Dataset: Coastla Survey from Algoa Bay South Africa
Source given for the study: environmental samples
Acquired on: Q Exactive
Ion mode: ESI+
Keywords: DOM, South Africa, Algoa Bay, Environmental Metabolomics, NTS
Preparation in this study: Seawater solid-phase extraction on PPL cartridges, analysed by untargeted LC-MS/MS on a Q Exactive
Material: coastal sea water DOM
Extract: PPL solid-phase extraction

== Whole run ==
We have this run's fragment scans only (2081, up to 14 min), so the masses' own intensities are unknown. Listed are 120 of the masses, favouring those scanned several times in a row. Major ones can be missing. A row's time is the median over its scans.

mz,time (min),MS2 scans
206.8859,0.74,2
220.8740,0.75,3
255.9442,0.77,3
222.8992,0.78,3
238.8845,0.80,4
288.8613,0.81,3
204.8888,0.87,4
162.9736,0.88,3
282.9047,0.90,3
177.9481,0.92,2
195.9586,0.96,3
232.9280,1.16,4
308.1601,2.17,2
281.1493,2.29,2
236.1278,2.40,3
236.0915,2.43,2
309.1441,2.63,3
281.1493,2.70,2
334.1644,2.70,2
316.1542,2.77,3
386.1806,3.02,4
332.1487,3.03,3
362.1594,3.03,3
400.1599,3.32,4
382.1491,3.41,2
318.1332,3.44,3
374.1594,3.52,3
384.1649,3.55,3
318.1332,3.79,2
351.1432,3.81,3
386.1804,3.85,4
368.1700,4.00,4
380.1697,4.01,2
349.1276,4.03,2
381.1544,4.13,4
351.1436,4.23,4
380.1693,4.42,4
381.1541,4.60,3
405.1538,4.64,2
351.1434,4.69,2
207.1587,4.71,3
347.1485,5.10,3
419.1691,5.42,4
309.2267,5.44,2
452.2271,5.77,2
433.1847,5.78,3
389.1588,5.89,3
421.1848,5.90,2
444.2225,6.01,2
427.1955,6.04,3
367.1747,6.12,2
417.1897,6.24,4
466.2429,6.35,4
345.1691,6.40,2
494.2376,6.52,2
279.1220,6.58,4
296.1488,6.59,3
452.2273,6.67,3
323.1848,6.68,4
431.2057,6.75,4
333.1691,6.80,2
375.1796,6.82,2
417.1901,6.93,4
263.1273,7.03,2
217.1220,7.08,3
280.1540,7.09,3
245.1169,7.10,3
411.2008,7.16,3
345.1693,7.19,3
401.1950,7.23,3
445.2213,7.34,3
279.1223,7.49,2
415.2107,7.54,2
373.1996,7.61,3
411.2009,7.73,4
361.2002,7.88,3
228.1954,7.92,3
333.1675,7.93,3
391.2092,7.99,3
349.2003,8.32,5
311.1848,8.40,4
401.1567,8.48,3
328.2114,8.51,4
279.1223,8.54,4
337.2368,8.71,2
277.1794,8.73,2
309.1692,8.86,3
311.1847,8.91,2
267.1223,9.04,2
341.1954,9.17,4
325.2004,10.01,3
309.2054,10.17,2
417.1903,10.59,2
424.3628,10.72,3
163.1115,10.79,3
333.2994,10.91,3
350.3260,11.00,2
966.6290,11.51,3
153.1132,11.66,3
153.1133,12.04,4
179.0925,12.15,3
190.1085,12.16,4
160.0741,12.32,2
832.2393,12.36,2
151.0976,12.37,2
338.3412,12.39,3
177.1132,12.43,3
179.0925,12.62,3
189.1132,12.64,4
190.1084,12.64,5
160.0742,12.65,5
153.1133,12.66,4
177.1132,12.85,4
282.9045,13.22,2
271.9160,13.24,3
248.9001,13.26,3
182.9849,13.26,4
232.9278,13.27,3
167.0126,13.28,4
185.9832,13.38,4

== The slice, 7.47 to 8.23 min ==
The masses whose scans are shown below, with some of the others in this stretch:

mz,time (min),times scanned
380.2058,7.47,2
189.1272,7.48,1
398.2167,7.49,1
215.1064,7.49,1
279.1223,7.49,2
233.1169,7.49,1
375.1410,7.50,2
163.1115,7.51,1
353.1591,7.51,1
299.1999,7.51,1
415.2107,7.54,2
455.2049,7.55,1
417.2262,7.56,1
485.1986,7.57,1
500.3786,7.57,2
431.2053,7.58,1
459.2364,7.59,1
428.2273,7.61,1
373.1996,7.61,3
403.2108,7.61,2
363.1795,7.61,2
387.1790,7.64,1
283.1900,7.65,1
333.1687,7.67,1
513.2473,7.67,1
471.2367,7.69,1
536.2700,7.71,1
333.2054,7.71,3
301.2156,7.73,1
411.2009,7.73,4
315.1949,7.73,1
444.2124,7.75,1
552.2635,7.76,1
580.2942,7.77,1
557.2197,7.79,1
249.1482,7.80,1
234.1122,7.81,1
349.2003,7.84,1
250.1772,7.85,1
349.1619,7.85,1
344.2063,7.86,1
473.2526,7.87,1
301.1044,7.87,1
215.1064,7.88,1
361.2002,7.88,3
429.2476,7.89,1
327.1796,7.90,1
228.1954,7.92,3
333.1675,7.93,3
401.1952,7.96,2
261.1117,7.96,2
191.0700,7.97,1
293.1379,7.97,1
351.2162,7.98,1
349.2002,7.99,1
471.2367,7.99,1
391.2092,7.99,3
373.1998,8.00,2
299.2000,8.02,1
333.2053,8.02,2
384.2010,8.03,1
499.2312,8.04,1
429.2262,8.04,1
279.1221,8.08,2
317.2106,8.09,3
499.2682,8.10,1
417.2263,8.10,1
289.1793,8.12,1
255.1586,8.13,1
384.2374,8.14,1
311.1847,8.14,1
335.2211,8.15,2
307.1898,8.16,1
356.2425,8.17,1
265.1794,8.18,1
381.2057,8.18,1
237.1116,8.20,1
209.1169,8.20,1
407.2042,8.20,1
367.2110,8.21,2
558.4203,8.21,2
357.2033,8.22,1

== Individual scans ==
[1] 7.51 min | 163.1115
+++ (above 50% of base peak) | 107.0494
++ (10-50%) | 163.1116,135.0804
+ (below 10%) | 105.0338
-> The ion is C11H15O+.
Annotated peaks: 163.1116: precursor | 107.0494: C7H7O+ (loss of C4H8) | 105.0338: C7H5O+ (loss of C4H10)

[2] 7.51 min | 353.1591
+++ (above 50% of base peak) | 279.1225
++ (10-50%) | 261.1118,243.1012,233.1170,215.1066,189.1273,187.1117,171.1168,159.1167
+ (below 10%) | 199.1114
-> Likely formula C18H24O7 ([M+H]+, ion C18H25O7+).
Annotated peaks: 279.1225: C15H19O5+ (loss of C3H6O2) | 261.1118: C15H17O4+ (loss of C3H8O3) | 243.1012: C15H15O3+ | 233.1170: C14H17O3+ | 215.1066: C14H15O2+ | 199.1114: C14H15O+ | 189.1273: C13H17O+ | 187.1117: C13H15O+ | 171.1168: C13H15+ | 159.1167: C12H15+

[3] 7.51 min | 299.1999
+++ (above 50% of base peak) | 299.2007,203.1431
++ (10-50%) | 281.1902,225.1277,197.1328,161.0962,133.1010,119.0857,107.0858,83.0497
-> The ion is C20H27O2+.
Annotated peaks: 299.2007: precursor | 281.1902: C20H25O+ (loss of H2O) | 225.1277: C16H17O+ (loss of C4H10O) | 203.1431: C14H19O+ (loss of C6H8O) | 197.1328: C15H17+ | 161.0962: C11H13O+ | 133.1010: C10H13+ | 119.0857: C9H11+ | 107.0858: C8H11+ | 83.0497: C5H7O+

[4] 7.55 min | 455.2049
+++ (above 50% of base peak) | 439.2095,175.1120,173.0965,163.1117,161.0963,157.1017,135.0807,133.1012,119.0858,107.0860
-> Best ion formula, uncertain: C26H31O7+. Another ion of the same compound would help confirm this.
Annotated peaks: 175.1120: C12H15O+ | 173.0965: C12H13O+ | 163.1117: C11H15O+ | 161.0963: C11H13O+ | 157.1017: C12H13+ | 133.1012: C10H13+ | 119.0858: C9H11+ | 107.0860: C8H11+

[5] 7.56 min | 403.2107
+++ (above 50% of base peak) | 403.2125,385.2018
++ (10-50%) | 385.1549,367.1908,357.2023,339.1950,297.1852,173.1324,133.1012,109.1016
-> Likely formula C23H30O6 ([M+H]+, ion C23H31O6+).
Possible structures for C23H30O6 [M+H]+ (probability): 0.15 CC12CCC3C(CCC4(O)CC(=O)CCC34C=O)C1(O)CCC2C1=CC(=O)OC1 | 0.04 Okilactomycin C, CC1=CC(C)CC(C)CCCC2C=C(C(=O)O)C(C)CC23OC(=O)C(=C1O)C3=O | 0.81 other
Annotated peaks: 403.2125: precursor | 385.2018: C23H29O5+ (loss of H2O) | 367.1908: C23H27O4+ (loss of 2 H2O) | 297.1852: C20H25O2+ | 173.1324: C13H17+ | 133.1012: C10H13+ | 109.1016: C8H13+

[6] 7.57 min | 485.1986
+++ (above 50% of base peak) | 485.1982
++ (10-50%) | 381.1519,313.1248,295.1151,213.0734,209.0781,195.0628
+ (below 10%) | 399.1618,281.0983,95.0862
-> Likely formula C21H34O11 ([M+Na]+, ion C21H34NaO11+). Class: Carboxylic acids and derivatives.
Possible structures for C21H34O11 [M+Na]+ (probability): 0.13 COC(=O)CC(C)OC(=O)CC(C)OC(=O)CC(C)OC(=O)CC(C)OC(=O)CC(C)O (in silico) | 0.87 other
Annotated peaks: 485.1982: precursor | 381.1519: C17H26NaO8+ | 295.1151: C13H20NaO6+ | 213.0734: C8H14NaO5+ | 209.0781: C9H14NaO4+ | 195.0628: C8H12NaO4+ | 95.0862: C7H11+

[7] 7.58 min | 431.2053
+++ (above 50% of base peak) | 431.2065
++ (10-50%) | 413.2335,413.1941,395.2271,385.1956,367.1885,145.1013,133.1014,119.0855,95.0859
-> The ion is C24H31O7+.
Annotated peaks: 431.2065: precursor | 145.1013: C11H13+ | 133.1014: C10H13+ | 119.0855: C9H11+ | 95.0859: C7H11+

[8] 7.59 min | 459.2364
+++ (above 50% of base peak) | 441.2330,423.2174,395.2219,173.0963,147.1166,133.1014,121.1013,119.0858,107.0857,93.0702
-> Likely formula C26H34O7 ([M+H]+, ion C26H35O7+).
Annotated peaks: 423.2174: C26H31O5+ (loss of 2 H2O) | 395.2219: C25H31O4+ (loss of CH2O2 + H2O) | 173.0963: C12H13O+ | 147.1166: C11H15+ | 133.1014: C10H13+ | 121.1013: C9H13+ | 119.0858: C9H11+ | 107.0857: C8H11+ | 93.0702: C7H9+

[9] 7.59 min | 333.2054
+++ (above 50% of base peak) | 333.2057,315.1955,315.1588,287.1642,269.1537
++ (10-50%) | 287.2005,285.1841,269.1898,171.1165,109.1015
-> Likely formula C20H28O4 ([M+H]+, ion C20H29O4+).
Annotated peaks: 333.2057: precursor | 315.1955: C20H27O3+ (loss of H2O) | 287.2005: C19H27O2+ (loss of CH2O2) | 287.1642: C18H23O3+ (loss of C2H6O) | 269.1898: C19H25O+ (loss of CH2O2 + H2O) | 269.1537: C18H21O2+ | 171.1165: C13H15+ | 109.1015: C8H13+

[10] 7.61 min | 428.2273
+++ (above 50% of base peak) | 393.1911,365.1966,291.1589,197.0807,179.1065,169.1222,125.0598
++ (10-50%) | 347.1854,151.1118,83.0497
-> Likely formula C21H30O8 ([M+NH4]+, ion C21H34NO8+).
Annotated peaks: 393.1911: C21H29O7+ (loss of H2O + NH3) | 365.1966: C20H29O6+ (loss of CH5NO2) | 347.1854: C20H27O5+ | 291.1589: C17H23O4+ | 197.0807: C10H13O4+ | 179.1065: C11H15O2+ | 169.1222: C10H17O2+ | 151.1118: C10H15O+ | 125.0598: C7H9O2+ | 83.0497: C5H7O+

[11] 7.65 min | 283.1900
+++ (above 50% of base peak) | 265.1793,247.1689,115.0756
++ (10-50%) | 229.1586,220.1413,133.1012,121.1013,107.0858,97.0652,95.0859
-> The ion is C16H27O4+.
Annotated peaks: 247.1689: C16H23O2+ (loss of 2 H2O) | 229.1586: C16H21O+ (loss of 3 H2O) | 133.1012: C10H13+ | 121.1013: C9H13+ | 115.0756: C6H11O2+ | 107.0858: C8H11+ | 97.0652: C6H9O+ | 95.0859: C7H11+

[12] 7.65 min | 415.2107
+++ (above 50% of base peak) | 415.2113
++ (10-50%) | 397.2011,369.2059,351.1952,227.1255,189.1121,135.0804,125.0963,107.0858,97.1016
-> The ion is C24H31O6+.
Annotated peaks: 415.2113: precursor | 397.2011: C24H29O5+ (loss of H2O) | 369.2059: C23H29O4+ (loss of CH2O2) | 351.1952: C23H27O3+ (loss of CH2O2 + H2O) | 189.1121: C9H17O4+ | 125.0963: C8H13O+ | 107.0858: C8H11+ | 97.1016: C7H13+

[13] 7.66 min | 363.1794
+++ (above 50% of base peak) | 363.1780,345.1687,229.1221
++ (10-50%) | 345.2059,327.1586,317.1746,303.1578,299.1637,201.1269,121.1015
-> Mass differences fit 2 H2O to 327.1586, CH2O2 to 317.1746, CH2O2 + H2O to 299.1637, C6H10O5 to 201.1269. Small ions: 121.1015 C9H13+.

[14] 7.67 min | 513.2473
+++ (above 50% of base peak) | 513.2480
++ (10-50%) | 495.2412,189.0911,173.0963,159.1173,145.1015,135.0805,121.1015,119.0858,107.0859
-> Best ion formula, uncertain: C29H37O8+.
Annotated peaks: 513.2480: precursor | 189.0911: C12H13O2+ | 173.0963: C12H13O+ | 159.1173: C12H15+ | 145.1015: C11H13+ | 121.1015: C9H13+ | 119.0858: C9H11+ | 107.0859: C8H11+

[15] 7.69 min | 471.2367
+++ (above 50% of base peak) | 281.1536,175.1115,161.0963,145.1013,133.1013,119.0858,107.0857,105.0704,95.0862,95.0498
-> Best ion formula, uncertain: C27H35O7+.
Annotated peaks: 281.1536: C19H21O2+ | 175.1115: C12H15O+ | 161.0963: C11H13O+ | 145.1013: C11H13+ | 133.1013: C10H13+ | 119.0858: C9H11+ | 107.0857: C8H11+ | 105.0704: C8H9+ | 95.0862: C7H11+ | 95.0498: C6H7O+

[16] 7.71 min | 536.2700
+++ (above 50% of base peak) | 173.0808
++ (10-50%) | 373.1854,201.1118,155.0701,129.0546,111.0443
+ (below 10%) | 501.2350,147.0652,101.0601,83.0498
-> Likely formula C24H38O12 ([M+NH4]+, ion C24H42NO12+). Class: Carboxylic acids and derivatives.
Annotated peaks: 501.2350: C24H37O11+ (loss of H2O + NH3) | 373.1854: C18H29O8+ | 201.1118: C10H17O4+ | 173.0808: C8H13O4+ | 155.0701: C8H11O3+ | 147.0652: C6H11O4+ | 129.0546: C6H9O3+ | 111.0443: C6H7O2+ | 101.0601: C5H9O2+ | 83.0498: C5H7O+

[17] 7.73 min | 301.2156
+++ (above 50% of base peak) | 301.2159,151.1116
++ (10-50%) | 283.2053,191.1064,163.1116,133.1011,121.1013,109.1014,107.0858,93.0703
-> The ion is C20H29O2+.
Annotated peaks: 301.2159: precursor | 283.2053: C20H27O+ (loss of H2O) | 191.1064: C12H15O2+ | 163.1116: C11H15O+ | 151.1116: C10H15O+ | 133.1011: C10H13+ | 121.1013: C9H13+ | 109.1014: C8H13+ | 107.0858: C8H11+ | 93.0703: C7H9+

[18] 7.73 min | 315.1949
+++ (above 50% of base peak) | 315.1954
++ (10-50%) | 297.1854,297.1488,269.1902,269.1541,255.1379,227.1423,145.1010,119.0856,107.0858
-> The ion is C20H27O3+.
Annotated peaks: 315.1954: precursor | 297.1854: C20H25O2+ (loss of H2O) | 269.1902: C19H25O+ (loss of CH2O2) | 269.1541: C18H21O2+ (loss of C2H6O) | 255.1379: C17H19O2+ (loss of C3H8O) | 145.1010: C11H13+ | 119.0856: C9H11+ | 107.0858: C8H11+

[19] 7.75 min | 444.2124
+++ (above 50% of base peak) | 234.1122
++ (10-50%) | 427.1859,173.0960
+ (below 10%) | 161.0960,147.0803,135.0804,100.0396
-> [M+NH4]+ of C23H26N2O6, probably CC(C)(c1ccc(OCC2CNC(=O)O2)cc1)c1ccc(OCC2CNC(=O)O2)cc1.
Possible structures for C23H26N2O6 [M+NH4]+ (probability): 0.73 CC(C)(c1ccc(OCC2CNC(=O)O2)cc1)c1ccc(OCC2CNC(=O)O2)cc1 | 0.27 other
Annotated peaks: 427.1859: C23H27N2O6+ (loss of NH3) | 234.1122: C13H16NO3+ from *C(C)(C)c1ccc(OCC2CNC(=O)O2)cc1 | 173.0960: C12H13O+ | 161.0960: C11H13O+ | 147.0803: C10H11O+

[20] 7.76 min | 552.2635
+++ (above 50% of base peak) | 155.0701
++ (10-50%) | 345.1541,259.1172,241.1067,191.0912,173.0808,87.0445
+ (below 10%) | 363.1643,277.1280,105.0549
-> [M+NH4]+ of C24H38O13, probably CC(O)CC(=O)OC(C)CC(=O)OC(C)CC(=O)OC(C)CC(=O)OC(C)CC(=O)OC(C)CC(=O)O. Class: Carboxylic acids and derivatives.
Possible structures for C24H38O13 [M+NH4]+ (probability): 0.76 CC(O)CC(=O)OC(C)CC(=O)OC(C)CC(=O)OC(C)CC(=O)OC(C)CC(=O)OC(C)CC(=O)O | 0.24 other
Annotated peaks: 345.1541: C16H25O8+ | 277.1280: C12H21O7+ | 259.1172: C12H19O6+ | 241.1067: C12H17O5+ | 191.0912: C8H15O5+ | 173.0808: C8H13O4+ | 155.0701: C8H11O3+ | 105.0549: C4H9O3+ | 87.0445: C4H7O2+

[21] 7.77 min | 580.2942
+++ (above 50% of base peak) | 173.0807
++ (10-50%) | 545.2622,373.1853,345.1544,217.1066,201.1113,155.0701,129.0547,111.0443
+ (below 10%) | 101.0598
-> Likely formula C26H42O13 ([M+NH4]+, ion C26H46NO13+). Class: Carboxylic acids and derivatives.
Annotated peaks: 373.1853: C18H29O8+ | 345.1544: C16H25O8+ | 217.1066: C10H17O5+ | 173.0807: C8H13O4+ | 155.0701: C8H11O3+ | 129.0547: C6H9O3+ | 111.0443: C6H7O2+ | 101.0598: C5H9O2+

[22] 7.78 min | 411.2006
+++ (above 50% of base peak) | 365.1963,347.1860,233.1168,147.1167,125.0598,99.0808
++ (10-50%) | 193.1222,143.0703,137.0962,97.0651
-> Best ion formula, uncertain: C21H31O8+.
Annotated peaks: 365.1963: C20H29O6+ (loss of CH2O2) | 347.1860: C20H27O5+ (loss of CH2O2 + H2O) | 233.1168: C14H17O3+ | 193.1222: C12H17O2+ | 147.1167: C11H15+ | 143.0703: C7H11O3+ | 137.0962: C9H13O+ | 125.0598: C7H9O2+ | 99.0808: C6H11O+ | 97.0651: C6H9O+

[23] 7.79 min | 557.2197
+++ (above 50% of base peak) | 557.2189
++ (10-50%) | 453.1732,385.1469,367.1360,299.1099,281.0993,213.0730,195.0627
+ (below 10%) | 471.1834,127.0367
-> Elutes with scan 20, and together they fit one molecule, C24H38O13, as [M+NH4]+ there and [M+Na]+ here. [M+Na]+ of C24H38O13, probably CC(O)CC(=O)OC(C)CC(=O)OC(C)CC(=O)OC(C)CC(=O)OC(C)CC(=O)OC(C)CC(=O)O.
Possible structures for C24H38O13 [M+Na]+ (probability): 0.79 CC(O)CC(=O)OC(C)CC(=O)OC(C)CC(=O)OC(C)CC(=O)OC(C)CC(=O)OC(C)CC(=O)O | 0.21 other
Annotated peaks: 557.2189: precursor | 471.1834: C20H32NaO11+ (loss of C4H6O2) | 453.1732: C20H30NaO10+ | 385.1469: C16H26NaO9+ | 367.1360: C16H24NaO8+ | 299.1099: C12H20NaO7+ | 281.0993: C12H18NaO6+ | 213.0730: C8H14NaO5+ | 195.0627: C8H12NaO4+

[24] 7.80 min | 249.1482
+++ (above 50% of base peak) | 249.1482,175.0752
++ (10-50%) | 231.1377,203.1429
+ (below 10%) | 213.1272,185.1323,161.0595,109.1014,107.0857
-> The ion is C15H21O3+.
Annotated peaks: 249.1482: precursor | 231.1377: C15H19O2+ (loss of H2O) | 203.1429: C14H19O+ (loss of CH2O2) | 175.0752: C11H11O2+ (loss of C4H10O)

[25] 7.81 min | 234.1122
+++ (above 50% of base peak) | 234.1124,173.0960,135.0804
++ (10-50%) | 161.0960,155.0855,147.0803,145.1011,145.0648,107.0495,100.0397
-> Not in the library, but it fragments like Metaxalone (Cc1cc(C)cc(OCC2CNC(=O)O2)c1) offset by +12.0000 = +C. So [M+H]+ of C13H15NO3. Treat the relationship as a lead only.
Annotated peaks: 234.1124: precursor | 173.0960: C12H13O+ (loss of CH3NO2) | 161.0960: C11H13O+ (loss of C2H3NO2) | 155.0855: C12H11+ (loss of CH5NO3) | 147.0803: C10H11O+ (loss of C3H5NO2) | 145.1011: C11H13+ (loss of C2H3NO3) | 145.0648: C10H9O+ (loss of C3H7NO2) | 107.0495: C7H7O+ | 100.0397: C4H6NO2+

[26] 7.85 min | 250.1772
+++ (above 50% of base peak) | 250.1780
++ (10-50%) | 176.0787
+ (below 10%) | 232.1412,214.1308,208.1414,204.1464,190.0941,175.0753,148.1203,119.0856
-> The ion is C13H25NNaO2+. Another ion of the same compound would help confirm this.

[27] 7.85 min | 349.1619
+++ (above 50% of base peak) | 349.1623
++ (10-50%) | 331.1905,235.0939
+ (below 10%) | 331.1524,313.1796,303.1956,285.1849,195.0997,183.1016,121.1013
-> Likely formula C17H26O6 ([M+Na]+, ion C17H26NaO6+).
Annotated peaks: 349.1623: precursor | 331.1524: C17H24NaO5+ (loss of H2O) | 235.0939: C11H16NaO4+ | 195.0997: C9H16NaO3+ | 183.1016: C10H15O3+ | 121.1013: C9H13+

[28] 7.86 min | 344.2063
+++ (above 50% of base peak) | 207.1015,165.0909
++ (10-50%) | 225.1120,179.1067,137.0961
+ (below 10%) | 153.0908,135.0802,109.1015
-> Tentatively CC(=O)OC1C=C(CO)C(=O)C(OC(=O)CC(C)C)C1C(C)C or a related isomer (C17H26O6, [M+NH4]+). Class: Prenol lipids.
Possible structures for C17H26O6 [M+NH4]+ (probability): 0.15 CC(=O)OC1C=C(CO)C(=O)C(OC(=O)CC(C)C)C1C(C)C | 0.06 CCC(C)C(=O)OC1C=C(CO)C(=O)C(OC(C)=O)C1C(C)C | 0.79 other
Annotated peaks: 225.1120: C12H17O4+ | 179.1067: C11H15O2+ | 165.0909: C10H13O2+ | 137.0961: C9H13O+ | 109.1015: C8H13+

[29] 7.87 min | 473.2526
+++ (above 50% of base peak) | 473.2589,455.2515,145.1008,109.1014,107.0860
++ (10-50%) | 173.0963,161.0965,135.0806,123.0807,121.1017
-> The ion is C27H37O7+.
Annotated peaks: 473.2589: precursor | 173.0963: C12H13O+ | 161.0965: C11H13O+ | 145.1008: C11H13+ | 123.0807: C8H11O+ | 121.1017: C9H13+ | 109.1014: C8H13+ | 107.0860: C8H11+

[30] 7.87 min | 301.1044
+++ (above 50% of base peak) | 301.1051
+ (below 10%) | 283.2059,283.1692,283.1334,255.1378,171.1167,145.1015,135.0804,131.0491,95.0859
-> The ion is C15H18NaO5+. Another ion of the same compound would help confirm this.
Annotated peaks: 301.1051: precursor | 171.1167: C13H15+ | 145.1015: C11H13+ | 131.0491: C9H7O+ | 95.0859: C7H11+

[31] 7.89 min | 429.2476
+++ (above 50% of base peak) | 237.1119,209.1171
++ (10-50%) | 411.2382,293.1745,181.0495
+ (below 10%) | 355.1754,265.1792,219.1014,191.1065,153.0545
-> The ion is C22H37O8+.
Annotated peaks: 411.2382: C22H35O7+ (loss of H2O) | 355.1754: C18H27O7+ (loss of C4H10O) | 293.1745: C17H25O4+ | 237.1119: C13H17O4+ | 219.1014: C13H15O3+ | 209.1171: C12H17O3+ | 191.1065: C12H15O2+ | 181.0495: C9H9O4+ | 153.0545: C8H9O3+

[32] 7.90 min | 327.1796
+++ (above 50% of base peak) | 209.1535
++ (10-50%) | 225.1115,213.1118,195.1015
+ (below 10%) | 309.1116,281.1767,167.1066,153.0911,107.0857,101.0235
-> Likely formula C17H26O6 ([M+H]+, ion C17H27O6+).
Annotated peaks: 213.1118: C11H17O4+ | 209.1535: C13H21O2+ | 195.1015: C11H15O3+ | 167.1066: C10H15O2+ | 107.0857: C8H11+

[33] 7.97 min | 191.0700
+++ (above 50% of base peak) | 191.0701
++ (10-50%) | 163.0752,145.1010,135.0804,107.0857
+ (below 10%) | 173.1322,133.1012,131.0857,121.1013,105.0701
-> The ion is C11H11O3+. Another ion of the same compound would help confirm this.
Annotated peaks: 191.0701: precursor | 163.0752: C10H11O2+ (loss of CO) | 107.0857: C8H11+ (loss of C3O3) | 105.0701: C8H9+ (loss of C3H2O3)

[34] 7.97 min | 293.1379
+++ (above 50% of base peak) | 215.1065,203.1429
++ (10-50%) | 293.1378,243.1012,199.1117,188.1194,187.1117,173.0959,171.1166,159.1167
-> The ion is C16H21O5+.
Annotated peaks: 293.1378: precursor | 243.1012: C15H15O3+ | 215.1065: C14H15O2+ (loss of C2H6O3) | 203.1429: C14H19O+ (loss of C2H2O4) | 199.1117: C14H15O+ (loss of C2H6O4) | 188.1194: C13H16O+• | 187.1117: C13H15O+ | 173.0959: C12H13O+ | 171.1166: C13H15+ | 159.1167: C12H15+

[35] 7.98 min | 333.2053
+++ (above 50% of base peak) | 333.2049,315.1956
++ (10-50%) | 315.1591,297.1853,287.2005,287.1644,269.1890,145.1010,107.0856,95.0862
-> The ion is C20H29O4+.
Annotated peaks: 333.2049: precursor | 315.1956: C20H27O3+ (loss of H2O) | 297.1853: C20H25O2+ (loss of 2 H2O) | 287.2005: C19H27O2+ (loss of CH2O2) | 287.1644: C18H23O3+ (loss of C2H6O) | 145.1010: C11H13+ | 107.0856: C8H11+ | 95.0862: C7H11+

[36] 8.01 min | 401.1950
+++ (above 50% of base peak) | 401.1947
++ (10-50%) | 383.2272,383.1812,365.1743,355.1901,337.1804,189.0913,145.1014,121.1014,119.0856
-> Best ion formula, uncertain: C23H29O6+.
Annotated peaks: 401.1947: precursor | 355.1901: C22H27O4+ (loss of CH2O2) | 337.1804: C22H25O3+ (loss of CH2O2 + H2O) | 189.0913: C12H13O2+ | 145.1014: C11H13+ | 121.1014: C9H13+ | 119.0856: C9H11+

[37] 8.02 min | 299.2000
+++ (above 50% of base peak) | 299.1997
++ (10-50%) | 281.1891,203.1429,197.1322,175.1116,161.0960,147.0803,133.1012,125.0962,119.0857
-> The ion is C20H27O2+.
Annotated peaks: 299.1997: precursor | 203.1429: C14H19O+ (loss of C6H8O) | 197.1322: C15H17+ | 175.1116: C12H15O+ | 161.0960: C11H13O+ | 147.0803: C10H11O+ | 133.1012: C10H13+ | 125.0962: C8H13O+ | 119.0857: C9H11+

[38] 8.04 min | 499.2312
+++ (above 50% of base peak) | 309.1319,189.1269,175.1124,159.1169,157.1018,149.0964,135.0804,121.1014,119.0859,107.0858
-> Best ion formula, uncertain: C28H35O8+.
Annotated peaks: 189.1269: C13H17O+ | 175.1124: C12H15O+ | 159.1169: C12H15+ | 157.1018: C12H13+ | 149.0964: C10H13O+ | 121.1014: C9H13+ | 119.0859: C9H11+ | 107.0858: C8H11+

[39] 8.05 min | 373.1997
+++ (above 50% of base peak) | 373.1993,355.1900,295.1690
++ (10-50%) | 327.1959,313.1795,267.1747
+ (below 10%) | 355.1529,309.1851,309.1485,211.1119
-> Mass differences fit H2O to 355.1900, CH2O2 to 327.1959, C2H4O2 to 313.1795, CH2O2 + H2O to 309.1851.

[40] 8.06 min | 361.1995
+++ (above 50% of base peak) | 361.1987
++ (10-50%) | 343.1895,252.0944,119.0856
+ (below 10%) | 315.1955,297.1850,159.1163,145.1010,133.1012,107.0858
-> Mass differences fit H2O to 343.1895, CH2O2 to 315.1955, CH2O2 + H2O to 297.1850. Small ions: 133.1012 C10H13+, 119.0856 C9H11+, 107.0858 C8H11+.

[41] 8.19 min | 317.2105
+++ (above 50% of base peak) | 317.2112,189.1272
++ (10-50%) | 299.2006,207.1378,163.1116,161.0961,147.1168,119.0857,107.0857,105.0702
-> The ion is C20H29O3+.
Annotated peaks: 317.2112: precursor | 299.2006: C20H27O2+ (loss of H2O) | 207.1378: C13H19O2+ | 189.1272: C13H17O+ | 163.1116: C11H15O+ | 161.0961: C11H13O+ | 147.1168: C11H15+ | 119.0857: C9H11+ | 107.0857: C8H11+ | 105.0702: C8H9+

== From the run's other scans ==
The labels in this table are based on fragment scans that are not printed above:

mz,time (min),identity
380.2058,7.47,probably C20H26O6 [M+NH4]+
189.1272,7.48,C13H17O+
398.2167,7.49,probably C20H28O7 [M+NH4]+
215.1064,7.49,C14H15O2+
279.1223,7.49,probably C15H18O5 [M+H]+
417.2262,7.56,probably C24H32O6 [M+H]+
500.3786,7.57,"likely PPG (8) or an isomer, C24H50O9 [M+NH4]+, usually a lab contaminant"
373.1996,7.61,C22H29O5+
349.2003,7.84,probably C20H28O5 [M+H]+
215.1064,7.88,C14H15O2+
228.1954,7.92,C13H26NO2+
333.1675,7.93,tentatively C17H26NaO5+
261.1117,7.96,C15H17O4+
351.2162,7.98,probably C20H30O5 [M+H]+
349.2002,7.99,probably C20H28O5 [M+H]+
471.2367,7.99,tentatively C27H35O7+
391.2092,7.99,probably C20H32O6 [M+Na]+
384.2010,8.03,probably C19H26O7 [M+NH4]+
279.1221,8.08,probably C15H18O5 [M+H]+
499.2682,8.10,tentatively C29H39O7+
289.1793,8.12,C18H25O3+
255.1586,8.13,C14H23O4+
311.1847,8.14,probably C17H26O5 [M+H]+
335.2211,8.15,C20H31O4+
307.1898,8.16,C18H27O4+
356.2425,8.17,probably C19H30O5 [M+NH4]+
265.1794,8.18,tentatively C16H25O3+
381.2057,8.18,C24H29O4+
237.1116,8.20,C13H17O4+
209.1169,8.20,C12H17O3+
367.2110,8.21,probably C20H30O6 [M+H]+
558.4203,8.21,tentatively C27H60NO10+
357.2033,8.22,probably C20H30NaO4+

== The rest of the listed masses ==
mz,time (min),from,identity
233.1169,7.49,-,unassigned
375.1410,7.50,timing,probably [M+Na]+ of the molecule that gives 353.1591 (C18H24O7)
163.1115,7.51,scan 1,C11H15O+
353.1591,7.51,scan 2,probably C18H24O7 [M+H]+
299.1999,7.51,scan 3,C20H27O2+
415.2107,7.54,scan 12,C24H31O6+
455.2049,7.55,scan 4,tentatively C26H31O7+
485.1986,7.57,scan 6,probably C21H34O11 [M+Na]+
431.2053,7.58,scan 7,C24H31O7+
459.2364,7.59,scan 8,probably C26H34O7 [M+H]+
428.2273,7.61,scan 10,probably C21H30O8 [M+NH4]+
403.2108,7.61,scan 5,probably C23H30O6 [M+H]+
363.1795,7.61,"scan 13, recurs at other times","unassigned (perhaps background, or a peak's tail)"
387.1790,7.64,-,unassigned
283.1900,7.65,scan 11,C16H27O4+
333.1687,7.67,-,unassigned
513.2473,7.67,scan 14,tentatively C29H37O8+
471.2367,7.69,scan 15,tentatively C27H35O7+
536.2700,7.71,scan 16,probably C24H38O12 [M+NH4]+
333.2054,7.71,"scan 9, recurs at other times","probably C20H28O4 [M+H]+ (perhaps background, or a peak's tail)"
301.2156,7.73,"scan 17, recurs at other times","C20H29O2+ (perhaps background, or a peak's tail)"
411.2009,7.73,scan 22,tentatively C21H31O8+
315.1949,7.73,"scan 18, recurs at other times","C20H27O3+ (perhaps background, or a peak's tail)"
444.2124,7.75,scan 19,"likely CC(C)(c1ccc(OCC2CNC(=O)O2)cc1)c1ccc(OCC2CNC(=O)O2)cc1, C23H26N2O6 [M+NH4]+, usually a lab contaminant"
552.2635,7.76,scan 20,"likely CC(O)CC(=O)OC(C)CC(=O)OC(C)CC(=O)OC(C)CC(=O)OC(C)CC(=O)OC(C)CC(=O)O, C24H38O13 [M+NH4]+, usually a lab contaminant"
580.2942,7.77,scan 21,probably C26H42O13 [M+NH4]+
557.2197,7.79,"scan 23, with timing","probably [M+Na]+ of the molecule that gives 552.2635 (C24H38O13), usually a lab contaminant"
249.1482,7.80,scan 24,C15H21O3+
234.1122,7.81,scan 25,probably C13H15NO3 [M+H]+
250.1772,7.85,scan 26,probably C13H25NNaO2+
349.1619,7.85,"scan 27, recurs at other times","probably C17H26O6 [M+Na]+ (perhaps background, or a peak's tail)"
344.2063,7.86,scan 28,"tentatively CC(=O)OC1C=C(CO)C(=O)C(OC(=O)CC(C)C)C1C(C)C or an isomer, C17H26O6 [M+NH4]+"
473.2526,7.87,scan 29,C27H37O7+
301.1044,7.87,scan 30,probably C15H18NaO5+
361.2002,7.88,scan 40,unassigned
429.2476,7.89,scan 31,C22H37O8+
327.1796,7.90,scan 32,probably C17H26O6 [M+H]+
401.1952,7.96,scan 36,tentatively C23H29O6+
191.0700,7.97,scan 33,probably C11H11O3+
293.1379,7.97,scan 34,C16H21O5+
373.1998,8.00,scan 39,unassigned
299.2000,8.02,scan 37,C20H27O2+
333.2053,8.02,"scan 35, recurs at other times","C20H29O4+ (perhaps background, or a peak's tail)"
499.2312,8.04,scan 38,tentatively C28H35O8+
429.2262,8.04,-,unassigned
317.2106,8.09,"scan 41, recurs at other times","C20H29O3+ (perhaps background, or a peak's tail)"
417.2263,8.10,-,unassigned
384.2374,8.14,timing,probably [M+NH4]+ of the molecule that gives 367.2110 (C20H30O6)
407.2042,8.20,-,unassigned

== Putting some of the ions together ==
- At 7.51 min, 2 masses probably come from one molecule, C18H24O7: 353.1591 [M+H]+ and 375.1410 [M+Na]+.
- At 7.76 min, 2 masses probably come from one molecule, likely CC(O)CC(=O)OC(C)CC(=O)OC(C)CC(=O)OC(C)CC(=O)OC(C)CC(=O)OC(C)CC(=O)O (C24H38O13), usually a lab contaminant: 552.2635 [M+NH4]+ and 557.2197 [M+Na]+.
- At 8.21 min, 2 masses probably come from one molecule, C20H30O6: 367.2110 [M+H]+ and 384.2374 [M+NH4]+.